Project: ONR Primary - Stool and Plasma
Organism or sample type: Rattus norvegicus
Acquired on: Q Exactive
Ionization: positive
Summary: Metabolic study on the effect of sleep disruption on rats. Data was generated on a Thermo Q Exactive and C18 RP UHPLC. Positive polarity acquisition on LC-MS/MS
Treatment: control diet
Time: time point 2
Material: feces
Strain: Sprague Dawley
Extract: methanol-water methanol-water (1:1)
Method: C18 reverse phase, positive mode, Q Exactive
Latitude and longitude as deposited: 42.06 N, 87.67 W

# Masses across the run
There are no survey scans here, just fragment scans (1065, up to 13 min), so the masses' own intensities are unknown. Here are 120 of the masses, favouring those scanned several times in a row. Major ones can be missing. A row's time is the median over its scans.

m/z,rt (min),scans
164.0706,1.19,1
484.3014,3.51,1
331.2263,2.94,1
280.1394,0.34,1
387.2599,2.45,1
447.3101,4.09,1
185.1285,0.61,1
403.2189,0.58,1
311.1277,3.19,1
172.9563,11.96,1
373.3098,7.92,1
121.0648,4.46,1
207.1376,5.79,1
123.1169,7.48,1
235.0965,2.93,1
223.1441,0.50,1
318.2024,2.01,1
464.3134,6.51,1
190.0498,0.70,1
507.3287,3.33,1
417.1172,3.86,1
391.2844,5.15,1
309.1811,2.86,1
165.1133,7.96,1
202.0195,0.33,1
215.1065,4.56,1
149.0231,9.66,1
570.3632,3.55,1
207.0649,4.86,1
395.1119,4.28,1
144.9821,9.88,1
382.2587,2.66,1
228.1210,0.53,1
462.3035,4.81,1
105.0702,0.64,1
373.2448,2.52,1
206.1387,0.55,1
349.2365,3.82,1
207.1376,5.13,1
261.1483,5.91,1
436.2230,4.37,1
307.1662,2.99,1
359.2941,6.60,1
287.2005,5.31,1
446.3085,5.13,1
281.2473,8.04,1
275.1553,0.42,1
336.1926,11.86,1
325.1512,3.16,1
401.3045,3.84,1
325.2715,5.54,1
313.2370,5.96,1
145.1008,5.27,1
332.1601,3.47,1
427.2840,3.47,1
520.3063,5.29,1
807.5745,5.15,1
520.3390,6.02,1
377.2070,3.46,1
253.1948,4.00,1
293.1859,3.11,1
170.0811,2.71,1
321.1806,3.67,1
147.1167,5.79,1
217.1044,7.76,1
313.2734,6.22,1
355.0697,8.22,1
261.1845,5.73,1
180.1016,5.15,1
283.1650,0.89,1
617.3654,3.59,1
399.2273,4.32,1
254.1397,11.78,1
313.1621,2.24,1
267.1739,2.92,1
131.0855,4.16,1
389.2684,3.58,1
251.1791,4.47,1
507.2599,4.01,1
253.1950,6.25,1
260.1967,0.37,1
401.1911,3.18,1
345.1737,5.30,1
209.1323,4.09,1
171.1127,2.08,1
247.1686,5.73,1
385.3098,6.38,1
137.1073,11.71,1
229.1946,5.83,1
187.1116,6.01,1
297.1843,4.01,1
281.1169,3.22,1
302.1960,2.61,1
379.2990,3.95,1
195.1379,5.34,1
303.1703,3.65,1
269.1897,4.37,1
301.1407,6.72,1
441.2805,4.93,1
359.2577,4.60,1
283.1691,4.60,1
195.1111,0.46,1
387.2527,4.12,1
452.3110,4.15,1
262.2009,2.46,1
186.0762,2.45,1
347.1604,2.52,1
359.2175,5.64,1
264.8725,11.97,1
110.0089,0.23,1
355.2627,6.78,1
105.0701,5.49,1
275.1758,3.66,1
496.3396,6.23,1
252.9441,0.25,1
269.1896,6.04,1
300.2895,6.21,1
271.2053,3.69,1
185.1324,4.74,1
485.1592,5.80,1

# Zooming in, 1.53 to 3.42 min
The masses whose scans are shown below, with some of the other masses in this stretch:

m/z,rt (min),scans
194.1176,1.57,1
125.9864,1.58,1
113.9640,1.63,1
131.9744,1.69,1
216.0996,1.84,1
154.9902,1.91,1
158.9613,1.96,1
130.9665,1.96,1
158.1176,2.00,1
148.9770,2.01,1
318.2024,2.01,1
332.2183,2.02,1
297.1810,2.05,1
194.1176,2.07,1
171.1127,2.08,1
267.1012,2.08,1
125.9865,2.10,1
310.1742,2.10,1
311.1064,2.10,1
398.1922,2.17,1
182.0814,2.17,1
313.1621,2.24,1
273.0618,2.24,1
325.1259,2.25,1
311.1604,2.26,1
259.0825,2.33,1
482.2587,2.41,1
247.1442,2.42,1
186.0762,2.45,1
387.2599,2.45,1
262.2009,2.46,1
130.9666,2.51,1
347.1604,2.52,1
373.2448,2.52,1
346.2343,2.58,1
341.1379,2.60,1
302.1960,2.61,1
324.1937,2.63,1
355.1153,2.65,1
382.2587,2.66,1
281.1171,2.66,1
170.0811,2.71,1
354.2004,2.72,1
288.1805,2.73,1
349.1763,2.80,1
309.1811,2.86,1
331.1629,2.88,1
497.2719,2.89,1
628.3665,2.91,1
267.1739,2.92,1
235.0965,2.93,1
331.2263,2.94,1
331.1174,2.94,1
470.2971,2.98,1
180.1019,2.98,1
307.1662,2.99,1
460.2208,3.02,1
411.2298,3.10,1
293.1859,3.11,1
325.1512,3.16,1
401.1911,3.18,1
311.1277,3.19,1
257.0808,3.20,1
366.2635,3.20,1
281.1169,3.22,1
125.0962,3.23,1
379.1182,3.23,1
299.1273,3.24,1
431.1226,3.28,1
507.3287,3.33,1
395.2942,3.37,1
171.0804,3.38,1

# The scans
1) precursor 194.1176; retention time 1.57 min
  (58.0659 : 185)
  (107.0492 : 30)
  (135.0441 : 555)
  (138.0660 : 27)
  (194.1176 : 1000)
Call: Tentatively (4-carboxyphenyl)methyl-trimethylazanium, C[N+](C)(C)Cc1ccc(C(=O)O)cc1 (C11H16NO2, [M]+). (p = 0.57).
Chance of each structure for C11H16NO2 [M]+: (4-carboxyphenyl)methyl-trimethylazanium, C[N+](C)(C)Cc1ccc(C(=O)O)cc1, p=57% | (3-carboxyphenyl)methyl-trimethylazanium, C[N+](C)(C)Cc1cccc(C(=O)O)c1, p=6% | something else, p=37%
Assigned peaks: 194.1176 C11H16NO2+ precursor | 135.0441 C8H7O2+ loss of C3H9N | 107.0492 C7H7O+ loss of C4H9NO | 58.0659 C3H8N+

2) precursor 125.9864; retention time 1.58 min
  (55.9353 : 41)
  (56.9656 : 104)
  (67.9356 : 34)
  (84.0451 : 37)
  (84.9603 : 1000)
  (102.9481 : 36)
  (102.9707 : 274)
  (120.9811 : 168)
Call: Likely calcium adduct ion: CaC3H4NO2+. (p = 0.65)

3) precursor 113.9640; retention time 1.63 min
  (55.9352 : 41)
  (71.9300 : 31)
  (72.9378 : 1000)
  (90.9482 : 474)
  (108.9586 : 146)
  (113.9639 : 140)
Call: Likely iron adduct ion: FeC2H4NO+. (p = 0.97)

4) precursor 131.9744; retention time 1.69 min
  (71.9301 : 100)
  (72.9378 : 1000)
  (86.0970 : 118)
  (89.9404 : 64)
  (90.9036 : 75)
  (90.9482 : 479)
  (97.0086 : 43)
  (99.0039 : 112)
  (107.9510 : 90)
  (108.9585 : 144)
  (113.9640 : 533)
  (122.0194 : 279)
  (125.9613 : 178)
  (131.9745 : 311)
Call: Reads as inorganic or metal-containing ion. (p = 0.80)

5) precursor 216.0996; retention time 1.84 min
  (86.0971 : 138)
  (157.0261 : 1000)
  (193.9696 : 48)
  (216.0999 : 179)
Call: Likely formula C11H15NO2 ([M+Na]+, ion C11H15NNaO2+). (p = 0.77).
Assigned peaks: 216.0999 C11H15NNaO2+ precursor | 157.0261 C8H6NaO2+ loss of C3H9N | 86.0971 C5H12N+

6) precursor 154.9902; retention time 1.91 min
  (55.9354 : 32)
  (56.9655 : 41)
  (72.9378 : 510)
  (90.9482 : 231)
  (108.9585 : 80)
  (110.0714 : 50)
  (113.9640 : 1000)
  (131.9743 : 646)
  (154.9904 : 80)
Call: Reads as inorganic or metal-containing ion. (p = 0.80)

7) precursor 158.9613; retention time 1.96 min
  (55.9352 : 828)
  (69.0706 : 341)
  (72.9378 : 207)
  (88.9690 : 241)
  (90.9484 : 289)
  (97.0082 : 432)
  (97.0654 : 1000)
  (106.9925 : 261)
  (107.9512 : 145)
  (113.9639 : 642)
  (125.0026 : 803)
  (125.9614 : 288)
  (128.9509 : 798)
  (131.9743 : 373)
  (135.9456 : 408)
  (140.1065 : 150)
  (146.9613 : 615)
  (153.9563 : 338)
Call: Reads as salt cluster ion. (p = 0.80)

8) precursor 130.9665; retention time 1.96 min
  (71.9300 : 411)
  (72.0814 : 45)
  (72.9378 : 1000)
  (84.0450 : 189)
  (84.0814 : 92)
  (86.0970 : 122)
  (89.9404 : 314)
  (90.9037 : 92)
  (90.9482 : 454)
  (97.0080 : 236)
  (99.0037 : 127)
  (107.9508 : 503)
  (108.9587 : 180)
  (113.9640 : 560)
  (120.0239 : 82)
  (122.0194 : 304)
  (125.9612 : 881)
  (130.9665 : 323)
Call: Likely iron adduct ion: FeC2H5NO2+. (p = 0.97)

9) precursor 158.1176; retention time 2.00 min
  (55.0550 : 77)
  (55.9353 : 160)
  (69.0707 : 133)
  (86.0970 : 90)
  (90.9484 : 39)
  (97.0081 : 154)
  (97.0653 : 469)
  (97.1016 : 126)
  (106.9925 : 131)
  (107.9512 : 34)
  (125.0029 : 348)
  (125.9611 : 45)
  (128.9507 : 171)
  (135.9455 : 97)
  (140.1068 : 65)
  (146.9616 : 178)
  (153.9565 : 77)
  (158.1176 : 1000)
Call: Composition C8H16NO2+; not identified further. A better scan would help confirm this.

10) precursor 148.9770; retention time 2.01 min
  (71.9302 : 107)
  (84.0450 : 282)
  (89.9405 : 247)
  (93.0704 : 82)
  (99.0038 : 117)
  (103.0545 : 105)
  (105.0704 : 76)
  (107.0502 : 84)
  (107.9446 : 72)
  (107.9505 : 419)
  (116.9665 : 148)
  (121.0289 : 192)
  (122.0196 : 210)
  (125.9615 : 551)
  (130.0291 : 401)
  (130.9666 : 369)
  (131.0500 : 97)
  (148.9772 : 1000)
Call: Likely iron adduct ion: FeC2H7NO3+. (p = 0.97)

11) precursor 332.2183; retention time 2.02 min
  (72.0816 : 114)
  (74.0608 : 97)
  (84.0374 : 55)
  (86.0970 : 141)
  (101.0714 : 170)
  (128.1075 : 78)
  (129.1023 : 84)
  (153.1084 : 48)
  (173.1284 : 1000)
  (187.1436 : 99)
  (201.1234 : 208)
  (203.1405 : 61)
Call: Likely formula C15H29N3O5 ([M+H]+, ion C15H30N3O5+). (p = 0.99). Class: Carboxylic acids and derivatives.
Chance of each structure for C15H29N3O5 [M+H]+: Thr-Val-Leu, CC(C)CC(NC(=O)C(NC(=O)C(N)C(C)O)C(C)C)C(=O)O, p=21% | Thr-Val-Ile, CCC(C)C(NC(=O)C(NC(=O)C(N)C(C)O)C(C)C)C(=O)O, p=9% | something else, p=70%
Assigned peaks: 201.1234 C9H17N2O3+ | 187.1436 C9H19N2O2+ | 173.1284 C8H17N2O2+ | 129.1023 C6H13N2O+ | 128.1075 C7H14NO+ | 101.0714 C4H9N2O+ | 86.0970 C5H12N+ | 74.0608 C3H8NO+ | 72.0816 C4H10N+

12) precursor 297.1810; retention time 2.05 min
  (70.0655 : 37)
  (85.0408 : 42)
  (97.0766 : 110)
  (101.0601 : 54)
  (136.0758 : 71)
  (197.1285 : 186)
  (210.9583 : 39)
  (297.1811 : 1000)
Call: Ion formula probably C15H25N2O4+. A better scan would help confirm this. (p = 0.78).
Assigned peaks: 297.1811 C15H25N2O4+ precursor | 197.1285 C10H17N2O2+ | 136.0758 C8H10NO+ | 101.0601 C5H9O2+ | 97.0766 C5H9N2+ | 85.0408 C3H5N2O+ | 70.0655 C4H8N+

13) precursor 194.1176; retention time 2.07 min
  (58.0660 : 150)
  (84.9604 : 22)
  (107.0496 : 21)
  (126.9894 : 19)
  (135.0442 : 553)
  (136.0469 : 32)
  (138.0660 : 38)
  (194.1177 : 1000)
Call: Tentatively (4-carboxyphenyl)methyl-trimethylazanium, C[N+](C)(C)Cc1ccc(C(=O)O)cc1 (C11H16NO2, [M]+). (p = 0.57).
Chance of each structure for C11H16NO2 [M]+: (4-carboxyphenyl)methyl-trimethylazanium, C[N+](C)(C)Cc1ccc(C(=O)O)cc1, p=57% | (3-carboxyphenyl)methyl-trimethylazanium, C[N+](C)(C)Cc1cccc(C(=O)O)c1, p=6% | something else, p=37%
Assigned peaks: 194.1177 C11H16NO2+ precursor | 135.0442 C8H7O2+ loss of C3H9N | 58.0660 C3H8N+

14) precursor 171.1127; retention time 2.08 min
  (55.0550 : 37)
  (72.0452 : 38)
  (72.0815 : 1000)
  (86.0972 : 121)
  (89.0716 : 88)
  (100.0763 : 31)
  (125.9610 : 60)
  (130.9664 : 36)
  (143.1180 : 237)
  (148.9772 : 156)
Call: Likely formula C8H14N2O2 ([M+H]+, ion C8H15N2O2+). (p = 0.70).
Chance of each structure for C8H14N2O2 [M+H]+: 2-methyl-5-propan-2-yl-2,5-dihydropyrazine-3,6-diol, CC1N=C(O)C(C(C)C)N=C1O, p=10% | 3-(2-methylpropyl)piperazine-2,5-dione, CC(C)CC1NC(=O)CNC1=O, p=4% | something else, p=86%
Assigned peaks: 143.1180 C7H15N2O+ loss of CO | 89.0716 C3H9N2O+ loss of C5H6O | 86.0972 C5H12N+ loss of C3H3NO2 | 72.0815 C4H10N+ loss of C4H5NO2

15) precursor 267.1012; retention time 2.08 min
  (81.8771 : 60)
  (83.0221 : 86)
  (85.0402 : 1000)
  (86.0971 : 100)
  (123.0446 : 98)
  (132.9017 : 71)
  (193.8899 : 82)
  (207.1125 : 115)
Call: By mass alone: 123.0446 C7H7O2+, 86.0971 C5H12N+, 85.0402 C3H5N2O+. No formula scored well. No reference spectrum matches.

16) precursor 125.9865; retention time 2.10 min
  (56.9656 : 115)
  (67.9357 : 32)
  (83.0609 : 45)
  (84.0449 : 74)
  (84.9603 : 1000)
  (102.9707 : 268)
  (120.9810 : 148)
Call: Likely calcium adduct ion: CaC3H4NO2+. (p = 0.65)

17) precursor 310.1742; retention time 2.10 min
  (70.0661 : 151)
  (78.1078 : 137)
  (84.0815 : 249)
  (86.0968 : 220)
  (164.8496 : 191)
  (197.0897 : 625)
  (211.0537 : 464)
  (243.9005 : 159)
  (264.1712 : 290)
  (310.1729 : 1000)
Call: Likely formula C13H25N3O4 ([M+Na]+, ion C13H25N3NaO4+). A better scan would help confirm this. (p = 0.86).
Assigned peaks: 310.1729 C13H25N3NaO4+ precursor | 197.0897 C7H14N2NaO3+ | 86.0968 C5H12N+ | 84.0815 C5H10N+ | 70.0661 C4H8N+

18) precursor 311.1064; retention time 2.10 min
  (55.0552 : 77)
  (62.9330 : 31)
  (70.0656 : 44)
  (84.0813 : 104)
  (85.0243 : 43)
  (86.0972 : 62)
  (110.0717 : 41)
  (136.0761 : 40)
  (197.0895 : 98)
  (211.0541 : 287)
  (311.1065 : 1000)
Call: By mass alone: 136.0761 C8H10NO+, 110.0717 C5H8N3+, 86.0972 C5H12N+, 84.0813 C5H10N+, 70.0656 C4H8N+. Commonly read as 86.0972 (leucine or isoleucine immonium), 84.0813 (lysine or pipecolate immonium), 70.0656 (proline immonium), though other structures fit. No formula scored well. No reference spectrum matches.

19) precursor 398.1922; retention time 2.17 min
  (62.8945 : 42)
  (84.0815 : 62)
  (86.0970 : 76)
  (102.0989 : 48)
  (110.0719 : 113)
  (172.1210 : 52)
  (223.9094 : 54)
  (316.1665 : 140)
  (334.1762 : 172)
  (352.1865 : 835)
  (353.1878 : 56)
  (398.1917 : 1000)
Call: Ion formula probably C18H28N3O7+. A better scan would help confirm this. (p = 0.71).
Assigned peaks: 398.1917 C18H28N3O7+ precursor | 352.1865 C17H26N3O5+ loss of CH2O2 | 334.1762 C17H24N3O4+ loss of CH2O2 + H2O | 316.1665 C17H22N3O3+ | 110.0719 C5H8N3+ | 86.0970 C5H12N+ | 84.0815 C5H10N+

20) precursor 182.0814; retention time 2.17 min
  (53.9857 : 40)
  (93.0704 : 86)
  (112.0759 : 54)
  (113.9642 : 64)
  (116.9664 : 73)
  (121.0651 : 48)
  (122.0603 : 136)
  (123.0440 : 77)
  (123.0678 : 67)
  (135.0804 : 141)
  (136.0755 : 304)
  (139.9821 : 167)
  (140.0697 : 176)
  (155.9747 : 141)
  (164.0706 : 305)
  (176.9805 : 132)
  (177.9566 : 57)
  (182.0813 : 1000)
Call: Likely formula C9H11NO3 ([M+H]+, ion C9H12NO3+). A better scan would help confirm this. (p = 0.79).
Assigned peaks: 182.0813 C9H12NO3+ precursor | 164.0706 C9H10NO2+ loss of H2O | 136.0755 C8H10NO+ loss of CH2O2 | 123.0678 C7H9NO+• | 123.0440 C7H7O2+ loss of C2H5NO | 122.0603 C7H8NO+ loss of C2H4O2 | 121.0651 C8H9O+ loss of CH3NO2 | 112.0759 C6H10NO+ loss of C3H2O2 | 93.0704 C7H9+ loss of C2H3NO3

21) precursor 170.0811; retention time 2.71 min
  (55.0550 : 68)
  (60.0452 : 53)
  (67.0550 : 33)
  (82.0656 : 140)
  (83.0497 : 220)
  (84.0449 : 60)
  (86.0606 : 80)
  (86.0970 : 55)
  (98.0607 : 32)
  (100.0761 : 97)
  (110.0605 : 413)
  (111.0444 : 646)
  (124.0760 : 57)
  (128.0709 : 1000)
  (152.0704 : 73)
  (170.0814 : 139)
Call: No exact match. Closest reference: 2-Acetamidophenol, CC(=O)Nc1ccccc1O ([M+H]+ 152.0706), shifted by +18.0106 (+H2O). Ion formula C8H12NO3+. Suggests water added: a hydrated form, or a less dehydrated ion of the same compound. The formula is firmer than the structure.
Assigned peaks: 170.0814 C8H12NO3+ precursor | 152.0704 C8H10NO2+ loss of H2O | 128.0709 C6H10NO2+ loss of C2H2O | 111.0444 C6H7O2+ loss of C2H5NO | 110.0605 C6H8NO+ loss of C2H4O2 | 100.0761 C5H10NO+ loss of C3H2O2 | 98.0607 C5H8NO+ loss of C3H4O2 | 83.0497 C5H7O+ loss of C3H5NO2 | 82.0656 C5H8N+ loss of C3H4O3 | 67.0550 C5H7+

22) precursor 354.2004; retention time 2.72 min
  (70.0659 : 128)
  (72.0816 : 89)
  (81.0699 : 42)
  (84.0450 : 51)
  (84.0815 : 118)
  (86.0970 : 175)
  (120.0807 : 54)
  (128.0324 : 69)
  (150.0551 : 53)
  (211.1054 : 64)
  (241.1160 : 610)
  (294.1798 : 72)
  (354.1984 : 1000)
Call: Mass differences fit C2H4O2 to 294.1798. By mass alone: 120.0807 C8H10N+, 86.0970 C5H12N+, 84.0815 C5H10N+, 84.0450 C4H6NO+, 81.0699 C6H9+. Commonly read as 86.0970 (leucine or isoleucine immonium), 84.0815 (lysine or pipecolate immonium), though other structures fit. No formula scored well. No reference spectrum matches.

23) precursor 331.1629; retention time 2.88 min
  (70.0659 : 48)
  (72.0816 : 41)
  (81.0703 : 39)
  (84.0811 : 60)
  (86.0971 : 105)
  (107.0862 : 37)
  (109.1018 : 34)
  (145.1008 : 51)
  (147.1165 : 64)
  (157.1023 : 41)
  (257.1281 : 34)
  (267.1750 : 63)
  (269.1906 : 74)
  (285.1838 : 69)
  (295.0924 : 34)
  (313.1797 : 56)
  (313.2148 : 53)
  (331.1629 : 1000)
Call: Likely formula C16H24N2O4 ([M+Na]+, ion C16H24N2NaO4+). (p = 0.92). Class: Carboxylic acids and derivatives. This ion alone may not settle the call.
Assigned peaks: 331.1629 C16H24N2NaO4+ precursor | 257.1281 C15H17N2O2+ | 157.1023 C12H13+ | 147.1165 C11H15+ | 145.1008 C11H13+ | 109.1018 C8H13+ | 107.0862 C8H11+ | 86.0971 C5H12N+ | 84.0811 C5H10N+ | 81.0703 C6H9+ | 72.0816 C4H10N+ | 70.0659 C4H8N+

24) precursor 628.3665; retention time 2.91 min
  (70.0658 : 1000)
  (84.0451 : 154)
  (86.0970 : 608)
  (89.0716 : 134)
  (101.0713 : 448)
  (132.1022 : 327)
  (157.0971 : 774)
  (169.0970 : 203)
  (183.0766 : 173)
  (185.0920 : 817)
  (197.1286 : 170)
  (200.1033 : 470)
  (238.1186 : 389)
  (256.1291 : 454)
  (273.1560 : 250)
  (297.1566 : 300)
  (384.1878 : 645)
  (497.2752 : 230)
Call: Likely formula C28H49N7O9 ([M+H]+, ion C28H50N7O9+). (p = 0.96). Class: Polypeptides.
Assigned peaks: 384.1878 C16H26N5O6+ | 297.1566 C13H21N4O4+ | 273.1560 C11H21N4O4+ | 256.1291 C11H18N3O4+ | 238.1186 C11H16N3O3+ | 200.1033 C8H14N3O3+ | 197.1286 C10H17N2O2+ | 185.0920 C8H13N2O3+ | 183.0766 C8H11N2O3+ | 169.0970 C8H13N2O2+ | 157.0971 C7H13N2O2+ | 132.1022 C6H14NO2+ | 101.0713 C4H9N2O+ | 89.0716 C3H9N2O+ | 86.0970 C5H12N+ | 84.0451 C4H6NO+ | 70.0658 C4H8N+

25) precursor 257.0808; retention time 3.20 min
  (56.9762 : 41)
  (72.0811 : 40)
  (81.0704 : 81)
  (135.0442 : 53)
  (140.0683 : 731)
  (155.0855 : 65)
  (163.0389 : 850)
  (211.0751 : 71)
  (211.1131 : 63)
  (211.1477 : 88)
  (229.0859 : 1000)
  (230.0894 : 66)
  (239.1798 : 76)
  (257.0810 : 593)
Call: Composition C15H13O4+; not identified further. (p = 1.00).
Assigned peaks: 257.0810 C15H13O4+ precursor | 229.0859 C14H13O3+ loss of CO | 211.0751 C14H11O2+ loss of CH2O2 | 163.0389 C9H7O3+ loss of C6H6O | 155.0855 C12H11+ | 135.0442 C8H7O2+

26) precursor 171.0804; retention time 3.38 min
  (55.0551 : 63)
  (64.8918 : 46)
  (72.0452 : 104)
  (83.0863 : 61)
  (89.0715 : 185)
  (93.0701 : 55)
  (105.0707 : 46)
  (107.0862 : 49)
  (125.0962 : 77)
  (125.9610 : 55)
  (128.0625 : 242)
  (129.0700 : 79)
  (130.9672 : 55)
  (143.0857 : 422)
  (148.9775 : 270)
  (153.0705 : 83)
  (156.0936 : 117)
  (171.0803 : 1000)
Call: Composition C12H11O+; not identified further.

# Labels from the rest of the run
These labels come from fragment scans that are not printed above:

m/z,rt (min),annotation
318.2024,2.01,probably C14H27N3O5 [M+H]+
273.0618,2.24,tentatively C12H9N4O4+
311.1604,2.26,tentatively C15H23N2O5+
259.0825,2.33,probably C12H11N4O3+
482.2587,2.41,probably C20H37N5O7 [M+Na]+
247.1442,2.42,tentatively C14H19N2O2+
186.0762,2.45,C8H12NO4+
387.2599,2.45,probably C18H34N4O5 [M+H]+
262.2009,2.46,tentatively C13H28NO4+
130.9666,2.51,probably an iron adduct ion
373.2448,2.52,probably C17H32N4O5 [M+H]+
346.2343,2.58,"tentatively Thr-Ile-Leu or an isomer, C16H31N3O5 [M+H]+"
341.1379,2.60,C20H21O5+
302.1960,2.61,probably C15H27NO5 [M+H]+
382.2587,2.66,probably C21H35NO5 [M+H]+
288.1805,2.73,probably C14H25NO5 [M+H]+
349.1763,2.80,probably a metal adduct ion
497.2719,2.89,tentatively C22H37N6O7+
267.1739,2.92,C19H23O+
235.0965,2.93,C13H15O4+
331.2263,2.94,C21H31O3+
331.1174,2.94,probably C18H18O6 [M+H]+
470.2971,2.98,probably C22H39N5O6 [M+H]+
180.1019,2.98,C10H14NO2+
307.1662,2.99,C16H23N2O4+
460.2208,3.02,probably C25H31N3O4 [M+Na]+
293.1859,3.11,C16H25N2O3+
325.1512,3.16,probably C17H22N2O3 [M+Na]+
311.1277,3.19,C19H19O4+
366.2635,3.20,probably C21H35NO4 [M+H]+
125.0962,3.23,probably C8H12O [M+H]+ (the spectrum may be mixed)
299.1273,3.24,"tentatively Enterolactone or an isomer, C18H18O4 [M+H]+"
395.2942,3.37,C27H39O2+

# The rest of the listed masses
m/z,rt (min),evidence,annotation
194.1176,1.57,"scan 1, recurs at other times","tentatively (4-carboxyphenyl)methyl-trimethylazanium, C11H16NO2 [M]+, usually a lab contaminant (perhaps background, or a peak's tail)"
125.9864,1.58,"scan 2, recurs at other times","probably a calcium adduct ion (perhaps background, or a peak's tail)"
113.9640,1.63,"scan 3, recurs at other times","probably an iron adduct ion (perhaps background, or a peak's tail)"
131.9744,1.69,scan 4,probably an inorganic or metal-containing ion
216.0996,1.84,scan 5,probably C11H15NO2 [M+Na]+
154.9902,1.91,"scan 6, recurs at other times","probably an inorganic or metal-containing ion (perhaps background, or a peak's tail)"
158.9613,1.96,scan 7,probably a salt cluster ion
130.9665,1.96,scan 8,probably an iron adduct ion
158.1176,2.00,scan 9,probably C8H16NO2+
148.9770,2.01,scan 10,probably an iron adduct ion
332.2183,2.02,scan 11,probably C15H29N3O5 [M+H]+
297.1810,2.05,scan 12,tentatively C15H25N2O4+
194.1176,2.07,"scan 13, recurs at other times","tentatively (4-carboxyphenyl)methyl-trimethylazanium, C11H16NO2 [M]+, usually a lab contaminant (perhaps background, or a peak's tail)"
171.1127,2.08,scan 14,probably C8H14N2O2 [M+H]+
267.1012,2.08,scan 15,not assigned
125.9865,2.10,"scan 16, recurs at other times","probably a calcium adduct ion (perhaps background, or a peak's tail)"
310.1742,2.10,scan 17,probably C13H25N3O4 [M+Na]+
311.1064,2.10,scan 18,not assigned
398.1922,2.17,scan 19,tentatively C18H28N3O7+
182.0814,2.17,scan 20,probably C9H11NO3 [M+H]+
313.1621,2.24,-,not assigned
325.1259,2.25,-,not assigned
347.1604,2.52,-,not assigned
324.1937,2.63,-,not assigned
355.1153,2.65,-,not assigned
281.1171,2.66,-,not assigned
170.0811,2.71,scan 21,C8H12NO3+
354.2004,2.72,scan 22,not assigned
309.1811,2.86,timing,probably [M+H]+ of the molecule that gives 331.1629 (C16H24N2O4)
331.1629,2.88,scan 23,probably C16H24N2O4 [M+Na]+
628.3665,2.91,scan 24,probably C28H49N7O9 [M+H]+
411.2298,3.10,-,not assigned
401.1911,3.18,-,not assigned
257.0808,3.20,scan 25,C15H13O4+
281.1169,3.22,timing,probably [M+H-H2O]+ of the molecule that gives 299.1273 (tentatively Enterolactone or an isomer)
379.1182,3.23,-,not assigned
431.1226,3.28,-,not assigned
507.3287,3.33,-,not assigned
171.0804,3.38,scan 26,probably C12H11O+

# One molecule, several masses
- At 2.88 min, 2 masses probably come from one molecule, C16H24N2O4: 331.1629 [M+Na]+ and 309.1811 [M+H]+.
- At 3.24 min, 2 masses probably come from one molecule, tentatively Enterolactone or an isomer (C18H18O4): 299.1273 [M+H]+ and 281.1169 [M+H-H2O]+.